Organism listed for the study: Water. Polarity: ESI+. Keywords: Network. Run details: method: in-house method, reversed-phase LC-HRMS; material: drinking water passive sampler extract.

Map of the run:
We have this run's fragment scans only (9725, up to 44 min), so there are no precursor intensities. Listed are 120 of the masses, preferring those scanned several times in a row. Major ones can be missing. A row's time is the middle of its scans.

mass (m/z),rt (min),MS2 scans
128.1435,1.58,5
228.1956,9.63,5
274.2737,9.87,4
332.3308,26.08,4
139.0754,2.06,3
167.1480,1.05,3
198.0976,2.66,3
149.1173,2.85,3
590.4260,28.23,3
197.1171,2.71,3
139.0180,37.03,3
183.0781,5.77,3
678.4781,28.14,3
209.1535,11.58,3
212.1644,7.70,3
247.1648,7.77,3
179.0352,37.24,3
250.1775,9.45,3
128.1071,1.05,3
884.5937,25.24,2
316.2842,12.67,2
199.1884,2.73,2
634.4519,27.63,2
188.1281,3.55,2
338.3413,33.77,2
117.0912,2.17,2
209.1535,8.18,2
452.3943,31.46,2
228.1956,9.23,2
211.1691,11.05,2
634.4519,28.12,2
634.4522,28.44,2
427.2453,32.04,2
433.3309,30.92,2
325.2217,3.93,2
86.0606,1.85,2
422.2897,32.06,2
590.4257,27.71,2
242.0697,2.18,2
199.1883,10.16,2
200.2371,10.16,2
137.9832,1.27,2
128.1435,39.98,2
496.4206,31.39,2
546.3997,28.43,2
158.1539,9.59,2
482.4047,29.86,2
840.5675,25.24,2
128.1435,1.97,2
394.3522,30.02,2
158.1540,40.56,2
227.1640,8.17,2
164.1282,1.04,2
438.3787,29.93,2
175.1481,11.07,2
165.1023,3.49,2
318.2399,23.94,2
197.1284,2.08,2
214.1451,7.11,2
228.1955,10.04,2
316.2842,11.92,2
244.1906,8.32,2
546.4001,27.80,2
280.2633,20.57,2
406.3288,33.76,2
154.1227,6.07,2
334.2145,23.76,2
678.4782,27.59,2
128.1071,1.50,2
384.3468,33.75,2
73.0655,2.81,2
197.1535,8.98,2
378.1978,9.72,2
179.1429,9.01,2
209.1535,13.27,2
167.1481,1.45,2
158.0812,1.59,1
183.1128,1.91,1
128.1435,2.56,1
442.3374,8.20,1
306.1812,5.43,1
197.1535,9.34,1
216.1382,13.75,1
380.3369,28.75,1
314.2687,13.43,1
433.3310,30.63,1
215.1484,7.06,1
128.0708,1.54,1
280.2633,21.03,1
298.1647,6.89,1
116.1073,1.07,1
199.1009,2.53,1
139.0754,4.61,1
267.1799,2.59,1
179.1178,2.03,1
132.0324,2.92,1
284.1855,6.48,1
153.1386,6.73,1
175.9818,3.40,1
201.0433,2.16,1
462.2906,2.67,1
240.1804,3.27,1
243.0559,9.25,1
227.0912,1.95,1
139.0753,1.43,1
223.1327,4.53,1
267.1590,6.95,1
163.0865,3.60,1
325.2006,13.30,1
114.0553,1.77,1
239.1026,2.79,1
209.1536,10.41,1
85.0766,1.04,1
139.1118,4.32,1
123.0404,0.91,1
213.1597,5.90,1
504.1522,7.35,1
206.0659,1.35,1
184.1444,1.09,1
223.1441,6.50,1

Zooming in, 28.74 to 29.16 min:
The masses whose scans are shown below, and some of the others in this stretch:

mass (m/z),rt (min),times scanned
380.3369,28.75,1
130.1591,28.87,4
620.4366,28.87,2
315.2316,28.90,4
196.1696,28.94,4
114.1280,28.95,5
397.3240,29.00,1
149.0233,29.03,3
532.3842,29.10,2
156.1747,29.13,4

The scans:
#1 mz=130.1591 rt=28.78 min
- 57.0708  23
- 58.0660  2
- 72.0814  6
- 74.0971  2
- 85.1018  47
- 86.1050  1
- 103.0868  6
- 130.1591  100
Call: Ion formula C8H20N+; adduct and structure open. (p = 0.97). Likely class: Organonitrogen compounds.
Peaks: 57.0708: C4H9+ (C4H11N lost); 58.0660: C3H8N+ (C5H12 lost); 72.0814: C4H10N+ (C4H10 lost); 74.0971: C4H12N+ (C4H8 lost); 85.1018: C6H13+ (C2H7N lost); 130.1591: C8H20N+ precursor

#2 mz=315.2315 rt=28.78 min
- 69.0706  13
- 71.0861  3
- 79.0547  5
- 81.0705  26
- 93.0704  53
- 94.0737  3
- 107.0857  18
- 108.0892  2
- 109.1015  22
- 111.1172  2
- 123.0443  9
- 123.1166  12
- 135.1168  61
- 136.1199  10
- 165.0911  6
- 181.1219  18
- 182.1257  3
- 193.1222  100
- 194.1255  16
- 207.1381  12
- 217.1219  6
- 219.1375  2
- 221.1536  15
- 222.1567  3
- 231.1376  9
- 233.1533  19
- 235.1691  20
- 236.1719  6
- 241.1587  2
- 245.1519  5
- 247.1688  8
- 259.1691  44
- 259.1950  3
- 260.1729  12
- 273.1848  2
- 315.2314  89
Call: Ion C21H31O2+, likely [M+H]+ of C21H30O2; structure open. (p = 0.95).
Peaks: 69.0706: C5H9+; 79.0547: C6H7+; 81.0705: C6H9+; 93.0704: C7H9+; 107.0857: C8H11+; 109.1015: C8H13+; 123.0443: C7H7O2+; 123.1166: C9H15+; 135.1168: C10H15+; 165.0911: C10H13O2+; 181.1219: C11H17O2+; 193.1222: C12H17O2+; 207.1381: C13H19O2+; 217.1219: C14H17O2+ (C7H14 lost); 221.1536: C14H21O2+ (C7H10 lost); 231.1376: C15H19O2+ (C6H12 lost); 233.1533: C15H21O2+ (C6H10 lost); 235.1691: C15H23O2+ (C6H8 lost); 247.1688: C16H23O2+ (C5H8 lost); 259.1691: C17H23O2+ (C4H8 lost); 315.2314: C21H31O2+ precursor
Ranked candidates for C21H30O2 [M+H]+: delta9-Tetrahydrocannabinol, CCCCCc1cc(O)c2c(c1)OC(C)(C)C1CCC(C)=CC21: 0.21; Cannabidiol, C=C(C)C1CCC(C)=CC1c1c(O)cc(CCCCC)cc1O: 0.19; Isotetrahydrocannabinol, C=C(C)C1CCC2(C)CC1c1c(O)cc(CCCCC)cc1O2: 0.04; C=C(C)C1CCC=C(C)C1c1c(O)cc(CCCCC)cc1O: 0.04; CC=CC1CCC(C)=CC1c1c(O)cc(CCCCC)cc1O: 0.04; none of these: 0.48

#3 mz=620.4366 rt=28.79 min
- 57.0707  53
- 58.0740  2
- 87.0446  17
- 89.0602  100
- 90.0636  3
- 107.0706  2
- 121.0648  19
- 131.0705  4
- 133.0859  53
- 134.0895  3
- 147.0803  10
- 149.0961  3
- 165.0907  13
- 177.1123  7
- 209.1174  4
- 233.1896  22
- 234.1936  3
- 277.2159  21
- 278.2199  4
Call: Ion C32H62NO10+, likely [M+NH4]+ of C32H58O10; structure open. (p = 0.98).
Peaks: 57.0707: C4H9+; 87.0446: C4H7O2+; 89.0602: C4H9O2+; 121.0648: C8H9O+; 133.0859: C6H13O3+; 147.0803: C10H11O+; 165.0907: C10H13O2+; 177.1123: C8H17O4+; 209.1174: C12H17O3+; 233.1896: C16H25O+; 277.2159: C18H29O2+
Ranked candidates for C32H58O10 [M+NH4]+: Igepal CA, CC(C)(C)CC(C)(C)c1ccc(OCCOCCOCCOCCOCCOCCOCCOCCOCCO)cc1: 0.48; CCCCCCCCc1ccc(OCCOCCOCCOCCOCCOCCOCCOCCOCCO)cc1: 0.10; none of these: 0.42

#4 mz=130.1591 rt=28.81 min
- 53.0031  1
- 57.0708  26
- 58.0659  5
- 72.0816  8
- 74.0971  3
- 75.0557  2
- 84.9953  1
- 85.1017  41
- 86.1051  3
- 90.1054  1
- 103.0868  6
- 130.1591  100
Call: Ion formula C8H20N+; adduct and structure open. (p = 0.97).
Peaks: 57.0708: C4H9+ (C4H11N lost); 58.0659: C3H8N+ (C5H12 lost); 72.0816: C4H10N+ (C4H10 lost); 74.0971: C4H12N+ (C4H8 lost); 85.1017: C6H13+ (C2H7N lost); 130.1591: C8H20N+ precursor

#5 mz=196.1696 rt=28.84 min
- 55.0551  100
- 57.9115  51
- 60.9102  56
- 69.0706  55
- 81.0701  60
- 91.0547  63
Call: Ion formula C12H22NO+; adduct and structure open. (p = 0.96).
Peaks: 55.0551: C4H7+; 69.0706: C5H9+; 81.0701: C6H9+; 91.0547: C7H7+

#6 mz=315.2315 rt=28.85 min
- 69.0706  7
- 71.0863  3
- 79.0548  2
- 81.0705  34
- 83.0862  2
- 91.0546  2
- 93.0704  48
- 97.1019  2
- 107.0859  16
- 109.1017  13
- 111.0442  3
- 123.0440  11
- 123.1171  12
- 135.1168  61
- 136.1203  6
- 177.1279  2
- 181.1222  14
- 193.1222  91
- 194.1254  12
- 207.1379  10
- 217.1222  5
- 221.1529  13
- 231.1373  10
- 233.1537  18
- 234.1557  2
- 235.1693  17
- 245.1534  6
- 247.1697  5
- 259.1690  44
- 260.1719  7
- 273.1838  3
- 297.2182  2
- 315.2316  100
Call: Ion C21H31O2+, likely [M+H]+ of C21H30O2; structure open. (p = 0.95).
Peaks: 69.0706: C5H9+; 81.0705: C6H9+; 93.0704: C7H9+; 107.0859: C8H11+; 109.1017: C8H13+; 123.0440: C7H7O2+; 123.1171: C9H15+; 135.1168: C10H15+; 181.1222: C11H17O2+; 193.1222: C12H17O2+; 207.1379: C13H19O2+; 217.1222: C14H17O2+ (C7H14 lost); 221.1529: C14H21O2+ (C7H10 lost); 231.1373: C15H19O2+ (C6H12 lost); 233.1537: C15H21O2+ (C6H10 lost); 235.1693: C15H23O2+ (C6H8 lost); 245.1534: C16H21O2+ (C5H10 lost); 247.1697: C16H23O2+ (C5H8 lost); 259.1690: C17H23O2+ (C4H8 lost); 315.2316: C21H31O2+ precursor
Ranked candidates for C21H30O2 [M+H]+: delta9-Tetrahydrocannabinol, CCCCCc1cc(O)c2c(c1)OC(C)(C)C1CCC(C)=CC21: 0.21; Cannabidiol, C=C(C)C1CCC(C)=CC1c1c(O)cc(CCCCC)cc1O: 0.19; Isotetrahydrocannabinol, C=C(C)C1CCC2(C)CC1c1c(O)cc(CCCCC)cc1O2: 0.04; C=C(C)C1CCC=C(C)C1c1c(O)cc(CCCCC)cc1O: 0.04; CC=CC1CCC(C)=CC1c1c(O)cc(CCCCC)cc1O: 0.04; none of these: 0.48

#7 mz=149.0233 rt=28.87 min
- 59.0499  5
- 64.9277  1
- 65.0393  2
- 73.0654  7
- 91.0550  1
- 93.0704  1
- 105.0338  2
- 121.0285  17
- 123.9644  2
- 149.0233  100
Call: Ion formula C8H5O3+; adduct and structure open. May be an in-source fragment. (p = 1.00).
Peaks: 65.0393: C5H5+ (C3O3 lost); 105.0338: C7H5O+ (CO2 lost); 121.0285: C7H5O2+ (CO lost); 149.0233: C8H5O3+ precursor

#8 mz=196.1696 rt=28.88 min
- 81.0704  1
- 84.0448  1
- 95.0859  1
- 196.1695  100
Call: Ion formula C12H22NO+; adduct and structure open. (p = 1.00).
Peaks: 81.0704: C6H9+; 84.0448: C4H6NO+; 95.0859: C7H11+; 196.1695: C12H22NO+ precursor

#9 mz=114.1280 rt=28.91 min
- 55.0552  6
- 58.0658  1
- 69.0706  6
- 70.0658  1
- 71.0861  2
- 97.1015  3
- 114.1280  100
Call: Ion C7H16N+, likely [M+H]+ of C7H15N; structure open. (p = 0.99).
Peaks: 55.0552: C4H7+ (C3H9N lost); 58.0658: C3H8N+ (C4H8 lost); 69.0706: C5H9+ (C2H7N lost); 70.0658: C4H8N+ (C3H8 lost); 71.0861: C5H11+ (C2H5N lost); 97.1015: C7H13+ (NH3 lost); 114.1280: C7H16N+ precursor
Ranked candidates for C7H15N [M+H]+: Azocane, C1CCCNCCC1: 0.10; 2,6-Dimethylpiperidine, CC1CCCC(C)N1: 0.04; hept-6-en-1-amine, C=CCCCCCN: 0.03; N-ethenyl-3-methylbutan-1-amine, C=CNCCC(C)C: 0.03; none of these: 0.80

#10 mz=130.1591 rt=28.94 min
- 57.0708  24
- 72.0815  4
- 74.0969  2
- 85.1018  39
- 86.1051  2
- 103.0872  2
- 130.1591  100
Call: Ion formula C8H20N+; adduct and structure open. (p = 0.97). Likely class: Organonitrogen compounds.
Peaks: 57.0708: C4H9+ (C4H11N lost); 72.0815: C4H10N+ (C4H10 lost); 74.0969: C4H12N+ (C4H8 lost); 85.1018: C6H13+ (C2H7N lost); 130.1591: C8H20N+ precursor

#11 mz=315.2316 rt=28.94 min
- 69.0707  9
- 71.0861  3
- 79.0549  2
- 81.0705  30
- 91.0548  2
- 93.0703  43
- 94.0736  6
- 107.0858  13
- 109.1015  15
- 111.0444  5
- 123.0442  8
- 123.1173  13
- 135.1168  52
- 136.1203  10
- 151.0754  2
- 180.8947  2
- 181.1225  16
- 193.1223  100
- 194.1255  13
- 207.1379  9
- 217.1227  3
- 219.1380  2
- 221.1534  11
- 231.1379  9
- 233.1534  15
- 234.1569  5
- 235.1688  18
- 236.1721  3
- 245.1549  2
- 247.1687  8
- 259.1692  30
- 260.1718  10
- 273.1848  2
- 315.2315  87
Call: Ion C21H31O2+, likely [M+H]+ of C21H30O2; structure open. (p = 0.95).
Peaks: 69.0707: C5H9+; 81.0705: C6H9+; 93.0703: C7H9+; 107.0858: C8H11+; 109.1015: C8H13+; 111.0444: C6H7O2+; 123.0442: C7H7O2+; 123.1173: C9H15+; 135.1168: C10H15+; 181.1225: C11H17O2+; 193.1223: C12H17O2+; 207.1379: C13H19O2+; 221.1534: C14H21O2+ (C7H10 lost); 231.1379: C15H19O2+ (C6H12 lost); 233.1534: C15H21O2+ (C6H10 lost); 235.1688: C15H23O2+ (C6H8 lost); 247.1687: C16H23O2+ (C5H8 lost); 259.1692: C17H23O2+ (C4H8 lost); 315.2315: C21H31O2+ precursor
Ranked candidates for C21H30O2 [M+H]+: delta9-Tetrahydrocannabinol, CCCCCc1cc(O)c2c(c1)OC(C)(C)C1CCC(C)=CC21: 0.21; Cannabidiol, C=C(C)C1CCC(C)=CC1c1c(O)cc(CCCCC)cc1O: 0.19; Isotetrahydrocannabinol, C=C(C)C1CCC2(C)CC1c1c(O)cc(CCCCC)cc1O2: 0.04; C=C(C)C1CCC=C(C)C1c1c(O)cc(CCCCC)cc1O: 0.04; CC=CC1CCC(C)=CC1c1c(O)cc(CCCCC)cc1O: 0.04; none of these: 0.48

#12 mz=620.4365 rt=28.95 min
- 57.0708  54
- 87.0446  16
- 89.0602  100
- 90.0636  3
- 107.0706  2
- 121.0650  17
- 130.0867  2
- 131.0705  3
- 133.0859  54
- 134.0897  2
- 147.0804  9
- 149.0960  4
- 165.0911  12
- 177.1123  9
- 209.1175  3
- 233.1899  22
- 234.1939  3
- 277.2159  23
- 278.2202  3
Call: Ion C32H62NO10+, likely [M+NH4]+ of C32H58O10; structure open. (p = 0.98).
Peaks: 57.0708: C4H9+; 87.0446: C4H7O2+; 89.0602: C4H9O2+; 121.0650: C8H9O+; 133.0859: C6H13O3+; 147.0804: C10H11O+; 165.0911: C10H13O2+; 177.1123: C8H17O4+; 233.1899: C16H25O+; 277.2159: C18H29O2+
Ranked candidates for C32H58O10 [M+NH4]+: Igepal CA, CC(C)(C)CC(C)(C)c1ccc(OCCOCCOCCOCCOCCOCCOCCOCCOCCO)cc1: 0.48; CCCCCCCCc1ccc(OCCOCCOCCOCCOCCOCCOCCOCCOCCO)cc1: 0.10; none of these: 0.42

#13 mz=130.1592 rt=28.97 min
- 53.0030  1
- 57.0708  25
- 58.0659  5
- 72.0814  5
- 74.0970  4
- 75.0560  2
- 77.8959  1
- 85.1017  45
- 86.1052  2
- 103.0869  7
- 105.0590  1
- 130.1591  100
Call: Ion formula C8H20N+; adduct and structure open. (p = 0.97).
Peaks: 57.0708: C4H9+ (C4H11N lost); 58.0659: C3H8N+ (C5H12 lost); 72.0814: C4H10N+ (C4H10 lost); 74.0970: C4H12N+ (C4H8 lost); 85.1017: C6H13+ (C2H7N lost); 130.1591: C8H20N+ precursor

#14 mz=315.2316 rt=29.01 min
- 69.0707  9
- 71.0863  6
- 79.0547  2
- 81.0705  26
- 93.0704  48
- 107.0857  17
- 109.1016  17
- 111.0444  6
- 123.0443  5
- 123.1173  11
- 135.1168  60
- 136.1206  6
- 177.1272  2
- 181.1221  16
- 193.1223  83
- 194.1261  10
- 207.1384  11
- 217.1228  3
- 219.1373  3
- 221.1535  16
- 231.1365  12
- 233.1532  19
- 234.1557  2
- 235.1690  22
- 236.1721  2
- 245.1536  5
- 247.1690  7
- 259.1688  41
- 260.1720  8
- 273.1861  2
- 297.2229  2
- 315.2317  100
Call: Ion C21H31O2+, likely [M+H]+ of C21H30O2; structure open. (p = 0.95).
Peaks: 69.0707: C5H9+; 71.0863: C5H11+; 81.0705: C6H9+; 93.0704: C7H9+; 107.0857: C8H11+; 109.1016: C8H13+; 111.0444: C6H7O2+; 123.0443: C7H7O2+; 123.1173: C9H15+; 135.1168: C10H15+; 181.1221: C11H17O2+; 193.1223: C12H17O2+; 207.1384: C13H19O2+; 221.1535: C14H21O2+ (C7H10 lost); 233.1532: C15H21O2+ (C6H10 lost); 235.1690: C15H23O2+ (C6H8 lost); 245.1536: C16H21O2+ (C5H10 lost); 247.1690: C16H23O2+ (C5H8 lost); 259.1688: C17H23O2+ (C4H8 lost); 315.2317: C21H31O2+ precursor
Ranked candidates for C21H30O2 [M+H]+: delta9-Tetrahydrocannabinol, CCCCCc1cc(O)c2c(c1)OC(C)(C)C1CCC(C)=CC21: 0.21; Cannabidiol, C=C(C)C1CCC(C)=CC1c1c(O)cc(CCCCC)cc1O: 0.19; Isotetrahydrocannabinol, C=C(C)C1CCC2(C)CC1c1c(O)cc(CCCCC)cc1O2: 0.04; C=C(C)C1CCC=C(C)C1c1c(O)cc(CCCCC)cc1O: 0.04; CC=CC1CCC(C)=CC1c1c(O)cc(CCCCC)cc1O: 0.04; none of these: 0.48

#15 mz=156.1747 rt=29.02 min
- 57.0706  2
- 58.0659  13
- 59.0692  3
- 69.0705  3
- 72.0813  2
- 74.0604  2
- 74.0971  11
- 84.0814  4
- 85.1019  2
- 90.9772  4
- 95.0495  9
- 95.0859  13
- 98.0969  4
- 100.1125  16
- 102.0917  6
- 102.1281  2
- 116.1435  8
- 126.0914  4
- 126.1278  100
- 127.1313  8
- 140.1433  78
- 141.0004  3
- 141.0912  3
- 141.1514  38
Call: Ion formula C10H22N+; adduct and structure open. (p = 0.98).
Peaks: 58.0659: C3H8N+ (C7H14 lost); 74.0971: C4H12N+ (C6H10 lost); 100.1125: C6H14N+ (C4H8 lost); 116.1435: C7H18N+ (C3H4 lost); 126.1278: C8H16N+ (C2H6 lost); 140.1433: C9H18N+ (CH4 lost)

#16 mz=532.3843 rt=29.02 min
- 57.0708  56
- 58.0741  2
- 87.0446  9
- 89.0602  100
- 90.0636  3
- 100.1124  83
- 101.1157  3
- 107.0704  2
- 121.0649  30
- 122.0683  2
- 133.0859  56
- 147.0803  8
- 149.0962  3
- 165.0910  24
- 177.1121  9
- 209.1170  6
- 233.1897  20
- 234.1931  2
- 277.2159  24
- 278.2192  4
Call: Ion formula C28H54NO8+; adduct and structure open. (p = 1.00).
Peaks: 57.0708: C4H9+; 87.0446: C4H7O2+; 121.0649: C8H9O+; 147.0803: C10H11O+; 165.0910: C10H13O2+; 209.1170: C12H17O3+; 233.1897: C16H25O+; 277.2159: C18H29O2+

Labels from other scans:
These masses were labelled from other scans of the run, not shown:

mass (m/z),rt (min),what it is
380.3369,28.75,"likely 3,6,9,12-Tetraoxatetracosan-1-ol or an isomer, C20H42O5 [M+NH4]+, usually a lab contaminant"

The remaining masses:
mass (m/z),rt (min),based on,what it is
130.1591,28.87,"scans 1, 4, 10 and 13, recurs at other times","C8H20N+ (perhaps background, or a peak's tail)"
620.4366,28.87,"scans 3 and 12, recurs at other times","probably C32H58O10 [M+NH4]+ (perhaps background, or a peak's tail)"
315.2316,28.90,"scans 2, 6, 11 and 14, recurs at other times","probably C21H30O2 [M+H]+ (perhaps background, or a peak's tail)"
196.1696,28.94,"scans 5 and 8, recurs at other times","C12H22NO+ (perhaps background, or a peak's tail)"
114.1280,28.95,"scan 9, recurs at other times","probably C7H15N [M+H]+ (perhaps background, or a peak's tail)"
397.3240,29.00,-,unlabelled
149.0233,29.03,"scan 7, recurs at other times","C8H5O3+ (perhaps background, or a peak's tail)"
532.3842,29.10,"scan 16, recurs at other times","C28H54NO8+ (perhaps background, or a peak's tail)"
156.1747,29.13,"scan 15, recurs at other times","C10H22N+ (perhaps background, or a peak's tail)"